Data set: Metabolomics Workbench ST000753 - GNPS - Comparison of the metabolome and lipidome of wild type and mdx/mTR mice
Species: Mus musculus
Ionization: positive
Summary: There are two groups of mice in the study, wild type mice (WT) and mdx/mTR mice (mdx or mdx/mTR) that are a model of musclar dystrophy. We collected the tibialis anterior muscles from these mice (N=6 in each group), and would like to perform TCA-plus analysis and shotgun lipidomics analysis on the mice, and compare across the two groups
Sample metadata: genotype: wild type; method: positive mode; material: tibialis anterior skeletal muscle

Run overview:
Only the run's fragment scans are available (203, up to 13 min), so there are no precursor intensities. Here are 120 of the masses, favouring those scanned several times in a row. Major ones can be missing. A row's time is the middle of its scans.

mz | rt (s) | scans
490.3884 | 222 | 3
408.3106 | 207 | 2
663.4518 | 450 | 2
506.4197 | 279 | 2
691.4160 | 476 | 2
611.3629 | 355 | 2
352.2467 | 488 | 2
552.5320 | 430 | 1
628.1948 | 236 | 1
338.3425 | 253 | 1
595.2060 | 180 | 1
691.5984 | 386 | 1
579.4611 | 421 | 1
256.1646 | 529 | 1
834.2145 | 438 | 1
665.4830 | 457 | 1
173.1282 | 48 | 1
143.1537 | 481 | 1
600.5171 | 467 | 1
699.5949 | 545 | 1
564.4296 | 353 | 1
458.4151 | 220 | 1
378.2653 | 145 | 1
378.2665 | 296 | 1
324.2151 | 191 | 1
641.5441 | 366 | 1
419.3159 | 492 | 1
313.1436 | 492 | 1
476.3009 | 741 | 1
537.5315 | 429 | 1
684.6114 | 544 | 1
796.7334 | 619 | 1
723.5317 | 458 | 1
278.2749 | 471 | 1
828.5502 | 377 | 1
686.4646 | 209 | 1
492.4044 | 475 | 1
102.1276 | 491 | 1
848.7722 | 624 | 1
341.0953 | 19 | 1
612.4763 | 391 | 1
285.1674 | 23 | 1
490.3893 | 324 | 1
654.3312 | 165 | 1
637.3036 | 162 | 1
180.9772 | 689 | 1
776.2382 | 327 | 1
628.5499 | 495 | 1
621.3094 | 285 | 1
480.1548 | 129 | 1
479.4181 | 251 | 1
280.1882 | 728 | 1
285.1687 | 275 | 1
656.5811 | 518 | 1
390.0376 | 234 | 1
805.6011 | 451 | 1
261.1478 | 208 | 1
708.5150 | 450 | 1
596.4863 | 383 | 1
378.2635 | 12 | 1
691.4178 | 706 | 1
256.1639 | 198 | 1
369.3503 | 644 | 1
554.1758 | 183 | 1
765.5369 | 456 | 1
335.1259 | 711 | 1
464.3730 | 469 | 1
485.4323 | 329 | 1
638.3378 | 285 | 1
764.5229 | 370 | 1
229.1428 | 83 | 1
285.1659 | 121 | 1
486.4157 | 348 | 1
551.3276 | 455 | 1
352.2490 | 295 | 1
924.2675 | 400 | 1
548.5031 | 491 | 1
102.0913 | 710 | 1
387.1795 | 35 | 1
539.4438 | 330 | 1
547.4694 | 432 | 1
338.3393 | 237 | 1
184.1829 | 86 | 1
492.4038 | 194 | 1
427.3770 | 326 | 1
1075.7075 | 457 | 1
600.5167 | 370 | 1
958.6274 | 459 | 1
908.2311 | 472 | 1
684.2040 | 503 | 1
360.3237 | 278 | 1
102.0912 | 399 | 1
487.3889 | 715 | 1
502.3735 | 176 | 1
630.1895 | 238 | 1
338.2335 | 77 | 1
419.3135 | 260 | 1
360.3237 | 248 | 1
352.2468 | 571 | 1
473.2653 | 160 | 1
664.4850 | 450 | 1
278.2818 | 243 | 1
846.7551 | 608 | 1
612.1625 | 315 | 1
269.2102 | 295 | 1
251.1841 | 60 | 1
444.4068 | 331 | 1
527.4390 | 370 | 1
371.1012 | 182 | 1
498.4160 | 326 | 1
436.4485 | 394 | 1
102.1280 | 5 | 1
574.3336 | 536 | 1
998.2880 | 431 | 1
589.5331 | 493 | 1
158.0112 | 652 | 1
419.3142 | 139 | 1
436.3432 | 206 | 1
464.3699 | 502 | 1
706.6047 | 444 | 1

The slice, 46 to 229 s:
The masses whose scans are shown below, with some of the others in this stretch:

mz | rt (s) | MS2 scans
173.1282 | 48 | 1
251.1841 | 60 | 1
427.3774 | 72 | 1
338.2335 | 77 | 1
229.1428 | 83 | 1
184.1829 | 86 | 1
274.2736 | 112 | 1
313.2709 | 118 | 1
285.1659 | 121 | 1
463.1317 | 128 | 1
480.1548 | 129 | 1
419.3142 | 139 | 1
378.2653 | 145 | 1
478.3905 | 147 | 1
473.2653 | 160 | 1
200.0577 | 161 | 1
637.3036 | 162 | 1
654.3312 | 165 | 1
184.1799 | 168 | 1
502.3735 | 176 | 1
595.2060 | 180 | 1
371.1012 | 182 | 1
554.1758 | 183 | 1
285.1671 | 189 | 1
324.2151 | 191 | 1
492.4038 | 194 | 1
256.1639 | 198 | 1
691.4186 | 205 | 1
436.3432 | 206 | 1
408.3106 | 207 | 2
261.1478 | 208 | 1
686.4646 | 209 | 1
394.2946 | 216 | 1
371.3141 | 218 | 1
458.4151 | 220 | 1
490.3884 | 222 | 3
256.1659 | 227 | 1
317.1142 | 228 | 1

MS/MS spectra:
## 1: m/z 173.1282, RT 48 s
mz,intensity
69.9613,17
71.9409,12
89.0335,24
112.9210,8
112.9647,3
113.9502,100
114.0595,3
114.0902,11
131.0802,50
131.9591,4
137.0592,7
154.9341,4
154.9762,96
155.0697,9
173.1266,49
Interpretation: Precursor loses C3H6 to 131.0802. Low-mass fragments fit 131.0802 C5H11N2O2+.

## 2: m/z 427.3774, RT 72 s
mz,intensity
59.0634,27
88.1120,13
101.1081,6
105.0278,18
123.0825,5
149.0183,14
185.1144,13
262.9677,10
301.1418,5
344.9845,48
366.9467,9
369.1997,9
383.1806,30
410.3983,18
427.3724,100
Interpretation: Low-mass fragments fit 101.1081 C5H13N2+, 88.1120 C5H14N+.

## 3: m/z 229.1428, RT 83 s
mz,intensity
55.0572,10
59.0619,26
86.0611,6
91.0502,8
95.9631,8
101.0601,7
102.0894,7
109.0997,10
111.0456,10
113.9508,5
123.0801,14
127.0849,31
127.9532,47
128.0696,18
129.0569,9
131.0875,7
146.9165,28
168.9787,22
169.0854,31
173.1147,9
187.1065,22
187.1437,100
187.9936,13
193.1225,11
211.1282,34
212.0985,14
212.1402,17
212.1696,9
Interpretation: Ion formula probably C12H21O4+. This spectrum alone may not be enough to confirm it.

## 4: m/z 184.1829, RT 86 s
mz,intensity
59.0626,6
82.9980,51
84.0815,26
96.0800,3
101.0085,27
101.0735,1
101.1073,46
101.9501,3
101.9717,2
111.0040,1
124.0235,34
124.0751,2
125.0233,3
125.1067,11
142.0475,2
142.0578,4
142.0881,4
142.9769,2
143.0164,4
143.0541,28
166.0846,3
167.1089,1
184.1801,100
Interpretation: Low-mass fragments fit 84.0815 C5H10N+.

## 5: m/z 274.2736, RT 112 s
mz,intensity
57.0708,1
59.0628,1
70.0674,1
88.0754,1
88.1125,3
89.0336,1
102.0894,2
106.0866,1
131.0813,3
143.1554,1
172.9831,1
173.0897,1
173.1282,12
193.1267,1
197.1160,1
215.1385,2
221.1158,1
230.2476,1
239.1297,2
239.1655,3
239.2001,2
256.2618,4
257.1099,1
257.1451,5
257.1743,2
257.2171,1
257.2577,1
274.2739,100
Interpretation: Ion formula probably C16H36NO2+.

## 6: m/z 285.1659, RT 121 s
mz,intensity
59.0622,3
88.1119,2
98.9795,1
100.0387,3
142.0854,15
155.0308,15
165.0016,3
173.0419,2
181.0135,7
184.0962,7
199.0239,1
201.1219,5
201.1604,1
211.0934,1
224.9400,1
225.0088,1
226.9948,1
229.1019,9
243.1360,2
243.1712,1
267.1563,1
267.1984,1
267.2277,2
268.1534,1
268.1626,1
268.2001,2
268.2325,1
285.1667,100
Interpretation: Precursor loses C4H8 to 229.1019. Low-mass fragments fit 88.1119 C5H14N+.

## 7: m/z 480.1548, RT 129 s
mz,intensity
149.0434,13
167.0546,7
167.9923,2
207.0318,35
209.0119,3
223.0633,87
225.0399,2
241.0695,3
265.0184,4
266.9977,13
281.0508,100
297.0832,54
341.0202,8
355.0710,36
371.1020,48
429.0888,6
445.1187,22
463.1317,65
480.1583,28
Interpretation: Precursor loses NH3 to 463.1317, H2O + NH3 to 445.1187.

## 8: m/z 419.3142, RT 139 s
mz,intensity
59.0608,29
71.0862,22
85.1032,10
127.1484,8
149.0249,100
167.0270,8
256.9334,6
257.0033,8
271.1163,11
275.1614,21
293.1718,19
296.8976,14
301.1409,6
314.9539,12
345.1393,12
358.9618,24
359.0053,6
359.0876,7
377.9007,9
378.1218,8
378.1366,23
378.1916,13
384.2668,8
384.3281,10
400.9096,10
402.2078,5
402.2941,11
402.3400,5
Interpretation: Low-mass fragments fit 127.1484 C9H19+, 71.0862 C5H11+, 59.0608 C2H7N2+. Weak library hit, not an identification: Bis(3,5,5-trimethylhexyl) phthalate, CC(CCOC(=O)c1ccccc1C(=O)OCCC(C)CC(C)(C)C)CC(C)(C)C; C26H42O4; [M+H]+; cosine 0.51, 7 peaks.

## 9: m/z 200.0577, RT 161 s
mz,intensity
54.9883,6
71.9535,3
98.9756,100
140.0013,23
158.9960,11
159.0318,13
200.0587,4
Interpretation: Probably not a sample metabolite as such: calcium adduct ion, CaC7H14NO3+. Confidence 0.58.

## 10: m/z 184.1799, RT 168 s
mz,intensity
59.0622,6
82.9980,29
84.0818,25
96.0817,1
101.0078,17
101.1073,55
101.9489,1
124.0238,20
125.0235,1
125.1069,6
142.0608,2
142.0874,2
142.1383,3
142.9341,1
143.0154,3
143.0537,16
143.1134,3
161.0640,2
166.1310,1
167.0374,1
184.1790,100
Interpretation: Ion formula probably C10H22N3+. This ion alone may not settle the call.

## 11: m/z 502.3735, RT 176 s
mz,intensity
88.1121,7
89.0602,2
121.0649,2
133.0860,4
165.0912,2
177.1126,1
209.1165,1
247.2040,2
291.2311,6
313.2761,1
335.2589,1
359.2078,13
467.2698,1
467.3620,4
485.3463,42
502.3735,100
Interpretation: Tentatively CCCCCCC(C)(C)c1ccc(OCCOCCOCCOCCOCCOCCO)cc1 or a related isomer (C27H48O7, [M+NH4]+). Confidence 0.52.
Chance of each structure for C27H48O7 [M+NH4]+:
0.24 CCCCCCC(C)(C)c1ccc(OCCOCCOCCOCCOCCOCCO)cc1
0.19 CCCCCCCCCc1ccc(OCCOCCOCCOCCOCCOCCO)cc1
0.57 not listed
Assigned peaks:
121.0649 C8H9O+
165.0912 C10H13O2+
359.2078 C18H31O7+
485.3463 C27H49O7+ (loss of NH3)
502.3735 C27H52NO7+ precursor

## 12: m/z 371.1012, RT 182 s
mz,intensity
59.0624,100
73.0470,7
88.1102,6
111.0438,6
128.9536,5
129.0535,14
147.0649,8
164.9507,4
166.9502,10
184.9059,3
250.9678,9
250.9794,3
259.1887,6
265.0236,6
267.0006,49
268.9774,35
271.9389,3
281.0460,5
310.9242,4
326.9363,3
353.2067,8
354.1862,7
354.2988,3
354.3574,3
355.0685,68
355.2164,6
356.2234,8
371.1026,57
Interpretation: Likely siloxane background ion. Confidence 0.95.

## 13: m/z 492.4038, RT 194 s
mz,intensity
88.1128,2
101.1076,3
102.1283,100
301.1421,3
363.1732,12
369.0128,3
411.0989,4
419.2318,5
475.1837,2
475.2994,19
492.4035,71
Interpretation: Ion formula probably C30H54NO4+. This scan alone may not settle the call. Confidence 0.77.

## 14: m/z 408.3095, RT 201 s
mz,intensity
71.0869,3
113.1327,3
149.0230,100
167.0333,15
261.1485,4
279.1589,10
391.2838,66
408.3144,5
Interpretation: C24H42NO4+; most likely C24H38O4 as [M+NH4]+. No structure assigned. Confidence 0.87. Class: Benzene and substituted derivatives.
Assigned peaks:
149.0230 C8H5O3+
167.0333 C8H7O4+
279.1589 C16H23O4+
391.2838 C24H39O4+ (loss of NH3)
408.3144 C24H42NO4+ precursor

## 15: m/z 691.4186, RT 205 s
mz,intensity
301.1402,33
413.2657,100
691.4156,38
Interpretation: The ion is C40H60NaO8+. This scan alone may not settle the call. Confidence 0.91.

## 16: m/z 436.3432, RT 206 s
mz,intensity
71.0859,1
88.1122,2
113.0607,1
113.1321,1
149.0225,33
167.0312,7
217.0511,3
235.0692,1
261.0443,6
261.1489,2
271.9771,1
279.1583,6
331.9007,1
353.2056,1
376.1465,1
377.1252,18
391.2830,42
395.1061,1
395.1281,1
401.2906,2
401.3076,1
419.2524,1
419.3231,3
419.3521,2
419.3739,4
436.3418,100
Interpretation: C26H46NO4+; most likely C26H42O4 as [M+NH4]+. No structure assigned. Confidence 0.90.
Assigned peaks:
149.0225 C8H5O3+
279.1583 C16H23O4+
391.2830 C24H39O4+ (loss of C2H7N)
436.3418 C26H46NO4+ precursor

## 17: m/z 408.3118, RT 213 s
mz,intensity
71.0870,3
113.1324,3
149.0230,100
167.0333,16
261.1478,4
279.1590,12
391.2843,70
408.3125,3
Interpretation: C24H42NO4+; most likely C24H38O4 as [M+NH4]+. No structure assigned. Confidence 0.96. Class: Benzene and substituted derivatives.
Assigned peaks:
149.0230 C8H5O3+
167.0333 C8H7O4+
279.1590 C16H23O4+
391.2843 C24H39O4+ (loss of NH3)
408.3125 C24H42NO4+ precursor

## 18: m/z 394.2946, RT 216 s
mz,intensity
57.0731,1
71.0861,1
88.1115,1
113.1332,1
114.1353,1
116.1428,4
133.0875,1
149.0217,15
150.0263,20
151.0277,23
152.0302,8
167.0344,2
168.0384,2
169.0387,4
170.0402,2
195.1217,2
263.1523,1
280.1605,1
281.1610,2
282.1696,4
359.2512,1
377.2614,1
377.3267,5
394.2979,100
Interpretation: Low-mass fragments fit 168.0384 C6H6N3O3+, 116.1428 C7H18N+, 71.0861 C5H11+.

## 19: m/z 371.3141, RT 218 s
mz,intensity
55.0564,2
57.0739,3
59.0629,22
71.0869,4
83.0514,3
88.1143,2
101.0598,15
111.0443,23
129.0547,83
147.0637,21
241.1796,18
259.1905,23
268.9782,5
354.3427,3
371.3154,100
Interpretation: [M+H]+ of C22H42O4. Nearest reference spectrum Di(2-ethylhexyl) adipate, C(CC)(CCCC)COC(=O)CCCCC(=O)OCC(CC)CCCC; the fit is partial, so an isomer is as likely.
Assigned peaks:
71.0869 C5H11+
101.0598 C5H9O2+
111.0443 C6H7O2+
129.0547 C6H9O3+
147.0637 C6H11O4+
241.1796 C14H25O3+
259.1905 C14H27O4+
371.3154 C22H43O4+ precursor

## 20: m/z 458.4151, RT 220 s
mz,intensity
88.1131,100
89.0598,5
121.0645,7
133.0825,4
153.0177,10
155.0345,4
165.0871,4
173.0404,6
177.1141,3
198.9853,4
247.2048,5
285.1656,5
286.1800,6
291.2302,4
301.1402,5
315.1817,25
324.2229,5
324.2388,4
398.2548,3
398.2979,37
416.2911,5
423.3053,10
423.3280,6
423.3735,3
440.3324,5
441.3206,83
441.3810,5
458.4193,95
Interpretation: Low-mass fragments fit 89.0598 C4H9O2+, 88.1131 C5H14N+.

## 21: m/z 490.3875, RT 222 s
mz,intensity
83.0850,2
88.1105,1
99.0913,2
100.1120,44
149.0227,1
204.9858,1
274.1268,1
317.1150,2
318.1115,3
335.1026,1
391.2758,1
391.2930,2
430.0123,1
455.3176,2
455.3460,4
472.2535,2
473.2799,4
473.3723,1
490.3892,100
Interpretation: C30H52NO4+; most likely C30H51NO4 as [M+H]+. No structure assigned. This scan alone may not settle the call. Confidence 0.81.
Assigned peaks:
83.0850 C6H11+
100.1120 C6H14N+
490.3892 C30H52NO4+ precursor

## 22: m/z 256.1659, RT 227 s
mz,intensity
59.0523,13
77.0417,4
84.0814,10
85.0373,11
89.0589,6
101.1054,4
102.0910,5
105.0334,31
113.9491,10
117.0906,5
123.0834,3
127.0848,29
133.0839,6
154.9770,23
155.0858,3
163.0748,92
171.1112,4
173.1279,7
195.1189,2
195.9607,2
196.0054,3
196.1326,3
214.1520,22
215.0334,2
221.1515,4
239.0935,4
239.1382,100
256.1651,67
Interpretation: Precursor loses NH3 to 239.1382. Tentative formulas, best first: C12H22N3O3+, score 0.89. If right, neutral C12H21N3O3, [M+H]+. If C12H22N3O3+: fragments: 239.1382 C12H19N2O3+, 173.1279 C8H17N2O2+, 163.0748 C10H11O2+, 127.0848 C6H11N2O+, 117.0906 C6H13O2+, 105.0334 C7H5O+, 102.0910 C5H12NO+, 84.0814 C5H10N+.

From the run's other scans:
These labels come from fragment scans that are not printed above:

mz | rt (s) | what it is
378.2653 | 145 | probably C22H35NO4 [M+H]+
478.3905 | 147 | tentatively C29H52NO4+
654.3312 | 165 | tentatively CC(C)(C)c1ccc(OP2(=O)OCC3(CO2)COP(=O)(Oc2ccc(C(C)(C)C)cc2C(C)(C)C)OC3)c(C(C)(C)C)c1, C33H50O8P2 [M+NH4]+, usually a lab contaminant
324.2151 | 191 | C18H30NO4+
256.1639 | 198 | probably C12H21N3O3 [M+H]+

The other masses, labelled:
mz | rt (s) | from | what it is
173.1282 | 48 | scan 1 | no label
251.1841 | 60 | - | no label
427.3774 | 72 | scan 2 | no label
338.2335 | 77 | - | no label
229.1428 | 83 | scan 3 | tentatively C12H21O4+
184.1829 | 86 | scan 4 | no label
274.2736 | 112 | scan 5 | tentatively C16H36NO2+
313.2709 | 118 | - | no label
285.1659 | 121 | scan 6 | no label
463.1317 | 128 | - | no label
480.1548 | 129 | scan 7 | no label
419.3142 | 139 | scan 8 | no label
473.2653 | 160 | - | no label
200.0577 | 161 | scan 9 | probably a calcium adduct ion
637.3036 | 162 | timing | probably [M+H]+ of the molecule that gives 654.3312 (C33H50O8P2), usually a lab contaminant
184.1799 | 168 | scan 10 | tentatively C10H22N3+
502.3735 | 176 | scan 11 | tentatively CCCCCCC(C)(C)c1ccc(OCCOCCOCCOCCOCCOCCO)cc1 or an isomer, C27H48O7 [M+NH4]+, usually a lab contaminant
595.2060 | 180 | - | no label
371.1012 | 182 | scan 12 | probably a siloxane background ion
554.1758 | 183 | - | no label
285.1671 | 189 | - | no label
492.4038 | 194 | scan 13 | tentatively C30H54NO4+
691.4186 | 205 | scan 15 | probably C40H60NaO8+
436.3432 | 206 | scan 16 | probably C26H42O4 [M+NH4]+
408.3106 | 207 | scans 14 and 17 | probably C24H38O4 [M+NH4]+
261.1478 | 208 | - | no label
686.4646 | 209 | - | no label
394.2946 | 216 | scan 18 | no label
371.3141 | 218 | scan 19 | tentatively Di(2-ethylhexyl) adipate or an isomer, C22H42O4 [M+H]+, usually a lab contaminant
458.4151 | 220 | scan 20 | no label
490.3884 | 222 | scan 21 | probably C30H51NO4 [M+H]+
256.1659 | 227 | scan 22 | no label
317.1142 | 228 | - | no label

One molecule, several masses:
- At 165 s, 2 masses probably come from one molecule, tentatively CC(C)(C)c1ccc(OP2(=O)OCC3(CO2)COP(=O)(Oc2ccc(C(C)(C)C)cc2C(C)(C)C)OC3)c(C(C)(C)C)c1 (C33H50O8P2), usually a lab contaminant: 654.3312 [M+NH4]+ and 637.3036 [M+H]+.